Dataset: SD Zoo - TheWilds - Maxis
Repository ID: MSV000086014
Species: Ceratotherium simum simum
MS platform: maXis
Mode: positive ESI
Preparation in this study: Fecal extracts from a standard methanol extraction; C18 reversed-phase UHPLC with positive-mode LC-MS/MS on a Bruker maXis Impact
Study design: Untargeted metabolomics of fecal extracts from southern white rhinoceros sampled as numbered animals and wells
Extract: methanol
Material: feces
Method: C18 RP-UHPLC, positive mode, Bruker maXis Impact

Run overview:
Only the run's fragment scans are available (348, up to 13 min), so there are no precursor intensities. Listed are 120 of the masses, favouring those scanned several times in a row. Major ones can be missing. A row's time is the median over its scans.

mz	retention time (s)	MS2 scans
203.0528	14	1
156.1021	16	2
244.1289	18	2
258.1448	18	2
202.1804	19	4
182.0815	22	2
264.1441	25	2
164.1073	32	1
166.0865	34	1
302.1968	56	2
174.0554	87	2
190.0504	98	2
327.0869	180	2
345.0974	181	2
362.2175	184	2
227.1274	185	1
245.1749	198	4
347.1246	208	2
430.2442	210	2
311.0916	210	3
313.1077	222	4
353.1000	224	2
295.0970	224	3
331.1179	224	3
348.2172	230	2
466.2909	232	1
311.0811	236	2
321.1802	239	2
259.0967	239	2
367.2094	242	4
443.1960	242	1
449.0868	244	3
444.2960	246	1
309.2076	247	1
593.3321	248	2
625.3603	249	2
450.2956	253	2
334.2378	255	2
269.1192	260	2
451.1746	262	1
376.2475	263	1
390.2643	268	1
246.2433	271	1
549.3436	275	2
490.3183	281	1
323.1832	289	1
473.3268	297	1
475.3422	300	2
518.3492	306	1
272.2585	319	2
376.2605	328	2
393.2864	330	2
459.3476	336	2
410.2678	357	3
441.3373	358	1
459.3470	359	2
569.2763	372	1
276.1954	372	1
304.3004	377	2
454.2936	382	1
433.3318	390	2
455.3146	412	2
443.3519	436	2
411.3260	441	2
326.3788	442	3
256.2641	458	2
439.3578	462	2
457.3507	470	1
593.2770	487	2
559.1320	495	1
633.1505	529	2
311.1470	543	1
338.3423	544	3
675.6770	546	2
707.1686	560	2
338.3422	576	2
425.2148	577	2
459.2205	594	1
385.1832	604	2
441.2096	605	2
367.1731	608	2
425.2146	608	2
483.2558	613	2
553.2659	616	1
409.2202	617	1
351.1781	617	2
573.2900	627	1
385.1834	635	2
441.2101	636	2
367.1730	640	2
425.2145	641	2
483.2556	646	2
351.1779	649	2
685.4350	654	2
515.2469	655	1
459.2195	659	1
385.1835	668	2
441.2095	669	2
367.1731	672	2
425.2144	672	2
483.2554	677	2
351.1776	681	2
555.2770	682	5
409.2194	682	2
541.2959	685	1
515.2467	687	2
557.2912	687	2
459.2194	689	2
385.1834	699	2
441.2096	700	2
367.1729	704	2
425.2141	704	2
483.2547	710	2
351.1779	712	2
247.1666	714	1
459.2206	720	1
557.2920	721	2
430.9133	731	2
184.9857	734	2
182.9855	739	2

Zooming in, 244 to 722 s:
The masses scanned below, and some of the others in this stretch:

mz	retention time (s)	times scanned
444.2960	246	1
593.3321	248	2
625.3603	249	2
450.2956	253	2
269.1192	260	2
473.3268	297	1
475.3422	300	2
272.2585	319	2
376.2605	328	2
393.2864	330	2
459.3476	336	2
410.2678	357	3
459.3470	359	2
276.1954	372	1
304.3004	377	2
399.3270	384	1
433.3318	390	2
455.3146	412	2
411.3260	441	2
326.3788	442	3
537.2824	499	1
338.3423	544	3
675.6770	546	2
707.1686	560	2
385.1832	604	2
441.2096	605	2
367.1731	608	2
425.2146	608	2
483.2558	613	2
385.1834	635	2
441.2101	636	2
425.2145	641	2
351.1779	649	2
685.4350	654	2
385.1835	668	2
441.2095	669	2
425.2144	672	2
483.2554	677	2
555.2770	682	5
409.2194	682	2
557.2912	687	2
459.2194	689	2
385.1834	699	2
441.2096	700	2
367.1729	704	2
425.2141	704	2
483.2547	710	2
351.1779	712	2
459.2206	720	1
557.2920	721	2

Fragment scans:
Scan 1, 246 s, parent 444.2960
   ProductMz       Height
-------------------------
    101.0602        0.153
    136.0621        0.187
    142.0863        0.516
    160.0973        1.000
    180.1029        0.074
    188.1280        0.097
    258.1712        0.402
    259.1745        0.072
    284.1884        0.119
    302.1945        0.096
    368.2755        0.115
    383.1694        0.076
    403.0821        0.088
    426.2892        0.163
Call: Small ions: 160.0973 C7H14NO3+, 136.0621 C5H6N5+, 101.0602 C5H9O2+.

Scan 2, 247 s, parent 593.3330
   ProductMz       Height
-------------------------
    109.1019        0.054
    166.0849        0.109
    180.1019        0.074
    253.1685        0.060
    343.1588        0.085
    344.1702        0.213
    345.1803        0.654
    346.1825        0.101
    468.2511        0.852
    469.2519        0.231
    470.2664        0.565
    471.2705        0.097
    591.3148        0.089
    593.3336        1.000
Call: [M+H]+ of C33H44N4O6; best candidate, uncertain: Urobilinogen, CCC1=C(C)C(Cc2[nH]c(Cc3[nH]c(CC4NC(=O)C(C)=C4CC)c(C)c3CCC(=O)O)c(CCC(=O)O)c2C)NC1=O. Confidence 0.57. Class: Tetrapyrroles and derivatives.
Structure candidates for C33H44N4O6 [M+H]+, most likely first:
- Urobilinogen, CCC1=C(C)C(Cc2[nH]c(Cc3[nH]c(CC4NC(=O)C(C)=C4CC)c(C)c3CCC(=O)O)c(CCC(=O)O)c2C)NC1=O 0.57
- CCC=C(C)C(Cc1[nH]c(C=C2N=C(CC3NC(=O)C(C)=C3CC)C(C)=C2CCC(=O)O)c(CCC(=O)O)c1C)NC=O 0.04
- CCC1=C(C)C(Cc2[nH]c(Cc3[nH]c(CC4NC(=O)C(CC)=C4C)c(C)c3CCC(=O)O)c(CCC(=O)O)c2C)NC1=O 0.04
- none of these 0.35
Peak assignments:
- 109.1019 C8H13+
- 180.1019 C10H14NO2+
- 344.1702 C14H24N4O6+•
- 345.1803 C19H25N2O4+
- 468.2511 C26H34N3O5+
- 470.2664 C26H36N3O5+
- 593.3336 precursor

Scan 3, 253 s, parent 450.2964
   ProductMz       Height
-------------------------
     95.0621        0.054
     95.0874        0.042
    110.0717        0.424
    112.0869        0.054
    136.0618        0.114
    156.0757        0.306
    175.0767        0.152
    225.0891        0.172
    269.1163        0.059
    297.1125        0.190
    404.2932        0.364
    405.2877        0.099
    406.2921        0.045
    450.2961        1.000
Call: Ion formula probably C24H40N3O5+. A better scan would help confirm this. Confidence 0.87.
Peak assignments:
- 110.0717 C5H8N3+
- 112.0869 C5H10N3+
- 175.0767 C11H11O2+
- 225.0891 C13H11N3O+•
- 404.2932 C23H38N3O3+ loss of CH2O2
- 450.2961 precursor

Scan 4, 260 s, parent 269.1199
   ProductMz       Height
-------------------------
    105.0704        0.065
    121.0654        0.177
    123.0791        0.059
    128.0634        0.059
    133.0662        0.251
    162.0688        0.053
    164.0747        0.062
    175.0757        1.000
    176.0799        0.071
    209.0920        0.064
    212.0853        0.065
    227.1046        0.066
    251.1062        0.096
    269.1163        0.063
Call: Ranked ion formulas (unconfirmed): C14H21O3S+ 0.11. Small ions: 121.0654 C8H9O+, 105.0704 C8H9+.

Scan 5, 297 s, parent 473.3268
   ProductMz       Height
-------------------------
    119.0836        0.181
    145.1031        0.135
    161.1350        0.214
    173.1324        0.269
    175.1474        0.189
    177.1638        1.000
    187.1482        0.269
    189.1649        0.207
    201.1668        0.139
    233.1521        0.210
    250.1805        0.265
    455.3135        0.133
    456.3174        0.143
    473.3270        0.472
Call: The ion is C29H45O5+. A better scan would help confirm this.

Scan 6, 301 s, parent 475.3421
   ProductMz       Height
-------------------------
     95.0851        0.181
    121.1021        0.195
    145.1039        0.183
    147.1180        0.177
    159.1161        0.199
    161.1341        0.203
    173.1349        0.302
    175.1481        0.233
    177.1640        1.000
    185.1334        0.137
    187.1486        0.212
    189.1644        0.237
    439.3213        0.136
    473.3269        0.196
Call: Ion C29H47O5+, likely [M+H]+ of C29H46O5; structure open. Confidence 0.89.
Peak assignments:
- 95.0851 C7H11+
- 121.1021 C9H13+
- 147.1180 C11H15+
- 175.1481 C13H19+
- 177.1640 C13H21+
- 185.1334 C14H17+
- 187.1486 C14H19+
- 189.1644 C14H21+
- 439.3213 C29H43O3+ loss of 2 H2O

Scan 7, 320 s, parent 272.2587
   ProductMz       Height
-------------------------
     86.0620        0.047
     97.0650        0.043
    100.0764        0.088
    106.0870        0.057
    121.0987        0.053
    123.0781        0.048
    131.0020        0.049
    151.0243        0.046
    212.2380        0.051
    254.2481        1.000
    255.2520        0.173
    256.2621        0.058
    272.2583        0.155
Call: Ion C16H34NO2+, likely [M+H]+ of C16H33NO2; structure open. Confidence 0.79.
Structure candidates for C16H33NO2 [M+H]+, most likely first:
- CCCCCCCCCCCCN1CCOC(O)C1 (in silico) 0.11
- none of these 0.89
Peak assignments:
- 97.0650 C6H9O+
- 100.0764 C5H10NO+
- 106.0870 C4H12NO2+
- 212.2380 C14H30N+ loss of C2H4O2
- 254.2481 C16H32NO+ loss of H2O
- 272.2583 precursor

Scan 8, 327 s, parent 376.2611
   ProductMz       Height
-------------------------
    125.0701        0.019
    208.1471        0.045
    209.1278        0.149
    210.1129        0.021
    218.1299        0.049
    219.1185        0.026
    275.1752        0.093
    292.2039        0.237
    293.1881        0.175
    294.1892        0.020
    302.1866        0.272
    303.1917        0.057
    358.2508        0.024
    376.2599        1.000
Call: [M+H]+ of C21H33N3O3, probably CC(C)(C)C(=O)Nc1cc(NC(=O)C(C)(C)C)cc(NC(=O)C(C)(C)C)c1. Confidence 0.71. Class: Benzene and substituted derivatives.
Structure candidates for C21H33N3O3 [M+H]+, most likely first:
- CC(C)(C)C(=O)Nc1cc(NC(=O)C(C)(C)C)cc(NC(=O)C(C)(C)C)c1 0.71
- none of these 0.29
Peak assignments:
- 208.1471 C13H20O2+•
- 210.1129 C11H16NO3+
- 218.1299 C12H16N3O+
- 275.1752 C16H23N2O2+ from *c1cc(NC(=O)C(C)(C)C)cc(NC(=O)C(C)(C)C)c1
- 292.2039 C18H28O3+•
- 293.1881 C19H23N3+•
- 302.1866 C17H24N3O2+ loss of C4H10O
- 358.2508 C21H32N3O2+ loss of H2O
- 376.2599 precursor

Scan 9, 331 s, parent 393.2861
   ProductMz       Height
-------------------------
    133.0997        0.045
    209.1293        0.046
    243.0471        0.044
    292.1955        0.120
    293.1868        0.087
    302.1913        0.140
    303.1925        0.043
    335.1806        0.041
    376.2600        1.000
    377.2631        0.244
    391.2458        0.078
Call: Elutes with scan 8, and the two masses fit one molecule, C21H33N3O3, as [M+H]+ there and [M+NH4]+ here. [M+NH4]+ of C21H33N3O3; best candidate, uncertain: CC(C)(C)C(=O)Nc1cc(NC(=O)C(C)(C)C)cc(NC(=O)C(C)(C)C)c1. Confidence 0.66. Class: Benzene and substituted derivatives.
Structure candidates for C21H33N3O3 [M+NH4]+, most likely first:
- CC(C)(C)C(=O)Nc1cc(NC(=O)C(C)(C)C)cc(NC(=O)C(C)(C)C)c1 0.66
- N-[3,5-bis(2-methylbutanoylamino)phenyl]-2-methylbutanamide, CCC(C)C(=O)Nc1cc(NC(=O)C(C)CC)cc(NC(=O)C(C)CC)c1 0.05
- none of these 0.29
Peak assignments:
- 209.1293 C11H17N2O2+
- 293.1868 C16H25N2O3+
- 376.2600 C21H34N3O3+ loss of NH3

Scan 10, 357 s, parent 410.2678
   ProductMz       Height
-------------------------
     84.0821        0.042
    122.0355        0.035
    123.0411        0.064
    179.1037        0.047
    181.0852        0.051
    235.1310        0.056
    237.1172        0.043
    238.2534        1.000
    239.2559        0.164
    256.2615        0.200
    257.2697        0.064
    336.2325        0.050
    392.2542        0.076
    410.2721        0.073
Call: Ion C19H41NO6P+, likely [M+H]+ of C19H40NO6P; structure open. A better scan would help confirm this. Confidence 0.74.
Peak assignments:
- 238.2534 C16H32N+
- 410.2721 precursor

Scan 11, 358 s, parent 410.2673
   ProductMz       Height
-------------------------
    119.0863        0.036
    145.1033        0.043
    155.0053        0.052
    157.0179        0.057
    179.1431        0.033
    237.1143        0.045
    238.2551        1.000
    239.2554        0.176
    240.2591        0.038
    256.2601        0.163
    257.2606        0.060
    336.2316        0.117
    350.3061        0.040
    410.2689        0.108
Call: Ion formula probably C19H41NO6P+. A better scan would help confirm this.

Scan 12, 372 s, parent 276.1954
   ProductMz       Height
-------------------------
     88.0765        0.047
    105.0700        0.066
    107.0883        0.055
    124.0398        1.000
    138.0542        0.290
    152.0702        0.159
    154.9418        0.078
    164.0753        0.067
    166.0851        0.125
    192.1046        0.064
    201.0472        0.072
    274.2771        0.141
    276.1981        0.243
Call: Ranked ion formulas (unconfirmed): C17H26NO2+ 0.51. Top candidate: [M+H]+ of C17H25NO2. If C17H26NO2+: fragment formulas: 152.0702 C8H10NO2+, 138.0542 C7H8NO2+, 124.0398 C6H6NO2+, 105.0700 C8H9+, 88.0765 C4H10NO+.

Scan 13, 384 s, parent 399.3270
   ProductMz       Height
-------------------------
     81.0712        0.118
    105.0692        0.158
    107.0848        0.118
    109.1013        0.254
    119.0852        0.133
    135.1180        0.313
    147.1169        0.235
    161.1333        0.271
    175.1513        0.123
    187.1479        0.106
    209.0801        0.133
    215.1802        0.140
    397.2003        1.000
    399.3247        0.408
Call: Ion formula probably C27H43O2+. Confidence 0.80.
Peak assignments:
- 105.0692 C8H9+
- 107.0848 C8H11+
- 109.1013 C8H13+
- 119.0852 C9H11+
- 135.1180 C10H15+
- 147.1169 C11H15+
- 161.1333 C12H17+
- 187.1479 C14H19+
- 215.1802 C16H23+
- 399.3247 precursor

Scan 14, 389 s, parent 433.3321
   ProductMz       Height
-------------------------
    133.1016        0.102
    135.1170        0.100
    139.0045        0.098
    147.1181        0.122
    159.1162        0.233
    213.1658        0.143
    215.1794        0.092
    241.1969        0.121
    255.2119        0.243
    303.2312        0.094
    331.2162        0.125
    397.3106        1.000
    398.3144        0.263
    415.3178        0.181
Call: The ion is C27H45O4+. Confidence 0.98. Class: Steroids and steroid derivatives. A better scan would help confirm this.
Structure candidates, most likely first:
- 3beta,4beta-dihydroxycholest-5-en-26-oate, CC(CCCC(C)C1CCC2C3CC=C4C(O)C(O)CCC4(C)C3CCC12C)C(=O)O as [M+H]+ 0.04
- trihydroxycholestanoic acid, CC(CCCC(C)C1CCC2C3C(O)CC4CC(O)CCC4(C)C3CC(O)C12C)C(=O)O as [M+H-H2O]+ 0.04
- CC(CCCC(C)C1CC(O)C2C3C(O)CC4CC(O)CCC4(C)C3CCC12C)C(=O)O as [M+H-H2O]+ 0.03
- CC(CCCC(C)C1C(O)CC2C3C(O)CC4CC(O)CCC4(C)C3CCC21C)C(=O)O as [M+H-H2O]+ 0.03
- none of these 0.86
Peak assignments:
- 133.1016 C10H13+
- 135.1170 C10H15+
- 147.1181 C11H15+
- 159.1162 C12H15+
- 215.1794 C16H23+
- 255.2119 C19H27+
- 303.2312 C20H31O2+
- 397.3106 C27H41O2+ loss of 2 H2O

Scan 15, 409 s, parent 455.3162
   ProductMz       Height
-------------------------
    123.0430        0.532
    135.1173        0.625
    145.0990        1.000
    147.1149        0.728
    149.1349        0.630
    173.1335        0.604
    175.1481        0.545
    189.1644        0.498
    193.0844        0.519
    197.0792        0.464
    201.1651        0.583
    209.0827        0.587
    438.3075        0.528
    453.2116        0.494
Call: Ion formula probably C29H43O4+. Some main peaks are unassigned, so the spectrum may be mixed.

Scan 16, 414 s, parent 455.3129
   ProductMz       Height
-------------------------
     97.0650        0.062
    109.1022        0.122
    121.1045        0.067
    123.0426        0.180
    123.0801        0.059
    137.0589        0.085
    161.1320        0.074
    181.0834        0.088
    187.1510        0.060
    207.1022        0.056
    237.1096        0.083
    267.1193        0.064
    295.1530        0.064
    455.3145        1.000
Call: Ion formula probably C27H44NaO4+. Confidence 0.66.
Structure candidates for C27H44O4 [M+Na]+, most likely first:
- Calcitetrol, C=C1C(=CC=C2CCCC3(C)C2CCC3C(C)CCC(O)C(C)(C)O)CC(O)CC1O 0.21
- 1alpha,23S,25-trihydroxycholecalciferol, C=C1C(=CC=C2CCCC3(C)C2CCC3C(C)CC(O)CC(C)(C)O)CC(O)CC1O 0.05
- C=C1C(O)CC(=CC=C2CCCC3(C)C2CCC3C(C)OCC(C)C(C)(C)O)CC1O 0.03
- none of these 0.71
Peak assignments:
- 97.0650 C6H9O+
- 109.1022 C8H13+
- 123.0801 C8H11O+
- 161.1320 C12H17+
- 181.0834 C8H14NaO3+
- 207.1022 C12H15O3+
- 455.3145 precursor

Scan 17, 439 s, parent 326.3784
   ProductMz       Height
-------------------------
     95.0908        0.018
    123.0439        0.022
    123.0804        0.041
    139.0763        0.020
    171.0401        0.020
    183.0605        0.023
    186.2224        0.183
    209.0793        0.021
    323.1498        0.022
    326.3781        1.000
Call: Tentatively Didecyl-dimethylammonium, CCCCCCCCCC[N+](C)(C)CCCCCCCCCC or a related isomer (C22H48N, [M]+). Confidence 0.56. Class: Organonitrogen compounds.
Peak assignments:
- 186.2224 C12H28N+
- 326.3781 precursor

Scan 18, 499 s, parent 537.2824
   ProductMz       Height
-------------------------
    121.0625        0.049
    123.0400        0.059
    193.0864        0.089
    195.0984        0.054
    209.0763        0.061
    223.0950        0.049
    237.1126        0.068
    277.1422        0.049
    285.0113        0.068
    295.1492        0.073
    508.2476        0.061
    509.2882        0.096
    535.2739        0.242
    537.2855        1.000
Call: Ion formula probably C30H42NaO7+.

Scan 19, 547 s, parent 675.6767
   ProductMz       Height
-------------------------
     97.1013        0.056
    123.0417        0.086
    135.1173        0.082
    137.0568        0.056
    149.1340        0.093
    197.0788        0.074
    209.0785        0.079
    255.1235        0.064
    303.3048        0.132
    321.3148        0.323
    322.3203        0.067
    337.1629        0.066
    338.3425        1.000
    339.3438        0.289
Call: The ion is C44H87N2O2+. A better scan would help confirm this. Confidence 0.95.
Peak assignments:
- 97.1013 C7H13+
- 135.1173 C10H15+
- 303.3048 C22H39+
- 321.3148 C22H41O+
- 338.3425 C22H44NO+

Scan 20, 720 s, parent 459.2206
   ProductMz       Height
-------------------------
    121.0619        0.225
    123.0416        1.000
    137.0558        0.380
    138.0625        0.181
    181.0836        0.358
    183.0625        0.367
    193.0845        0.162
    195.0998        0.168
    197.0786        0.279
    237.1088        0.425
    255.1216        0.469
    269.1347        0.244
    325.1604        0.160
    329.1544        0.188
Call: Ion formula probably C20H36NaO10+. Another ion of the same compound would help confirm this. Confidence 0.76.
Peak assignments:
- 121.0619 C6H10NaO+
- 181.0836 C8H14NaO3+
- 183.0625 C7H12NaO4+
- 193.0845 C9H14NaO3+
- 195.0998 C9H16NaO3+
- 197.0786 C8H14NaO4+
- 255.1216 C11H20NaO5+

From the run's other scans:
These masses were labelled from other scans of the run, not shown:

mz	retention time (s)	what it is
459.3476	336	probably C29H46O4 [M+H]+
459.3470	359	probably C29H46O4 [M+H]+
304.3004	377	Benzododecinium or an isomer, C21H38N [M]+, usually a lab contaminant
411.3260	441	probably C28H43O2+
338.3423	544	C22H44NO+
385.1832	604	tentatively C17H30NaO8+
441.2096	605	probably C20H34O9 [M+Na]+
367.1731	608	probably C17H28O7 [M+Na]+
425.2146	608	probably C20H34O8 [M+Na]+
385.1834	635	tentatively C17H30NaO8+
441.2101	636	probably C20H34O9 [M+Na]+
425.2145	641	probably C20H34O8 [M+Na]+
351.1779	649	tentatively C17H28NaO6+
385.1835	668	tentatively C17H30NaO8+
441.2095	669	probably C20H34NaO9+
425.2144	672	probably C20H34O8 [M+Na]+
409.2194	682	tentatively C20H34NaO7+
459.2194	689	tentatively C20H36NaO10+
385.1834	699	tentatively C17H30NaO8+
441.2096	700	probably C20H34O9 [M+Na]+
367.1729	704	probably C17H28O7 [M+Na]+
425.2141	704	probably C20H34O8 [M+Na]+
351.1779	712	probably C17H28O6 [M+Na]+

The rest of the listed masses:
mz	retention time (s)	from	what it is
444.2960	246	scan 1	unlabelled
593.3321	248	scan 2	tentatively Urobilinogen, C33H44N4O6 [M+H]+
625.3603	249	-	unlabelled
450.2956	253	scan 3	tentatively C24H40N3O5+
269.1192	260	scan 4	unlabelled
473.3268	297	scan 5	probably C29H45O5+
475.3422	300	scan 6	probably C29H46O5 [M+H]+
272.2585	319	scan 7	probably C16H33NO2 [M+H]+
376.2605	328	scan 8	likely CC(C)(C)C(=O)Nc1cc(NC(=O)C(C)(C)C)cc(NC(=O)C(C)(C)C)c1, C21H33N3O3 [M+H]+, usually a lab contaminant
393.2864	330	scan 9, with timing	probably [M+NH4]+ of the molecule that gives 376.2605 (C21H33N3O3), usually a lab contaminant
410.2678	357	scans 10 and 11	probably C19H40NO6P [M+H]+
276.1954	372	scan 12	unlabelled
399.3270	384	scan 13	tentatively C27H43O2+
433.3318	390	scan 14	probably C27H45O4+
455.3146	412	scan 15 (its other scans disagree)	tentatively C29H43O4+ (the spectrum may be mixed)
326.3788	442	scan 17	tentatively Didecyl-dimethylammonium or an isomer, C22H48N [M]+, usually a lab contaminant
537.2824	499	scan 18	tentatively C30H42NaO7+
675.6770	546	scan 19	probably C44H87N2O2+
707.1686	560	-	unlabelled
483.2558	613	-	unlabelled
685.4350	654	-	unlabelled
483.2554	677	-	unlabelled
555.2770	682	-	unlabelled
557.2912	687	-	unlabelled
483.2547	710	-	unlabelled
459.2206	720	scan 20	tentatively C20H36NaO10+
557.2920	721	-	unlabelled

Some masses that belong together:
- At 328 s, 2 masses probably come from one molecule, likely CC(C)(C)C(=O)Nc1cc(NC(=O)C(C)(C)C)cc(NC(=O)C(C)(C)C)c1 (C21H33N3O3), usually a lab contaminant: 376.2605 [M+H]+ and 393.2864 [M+NH4]+.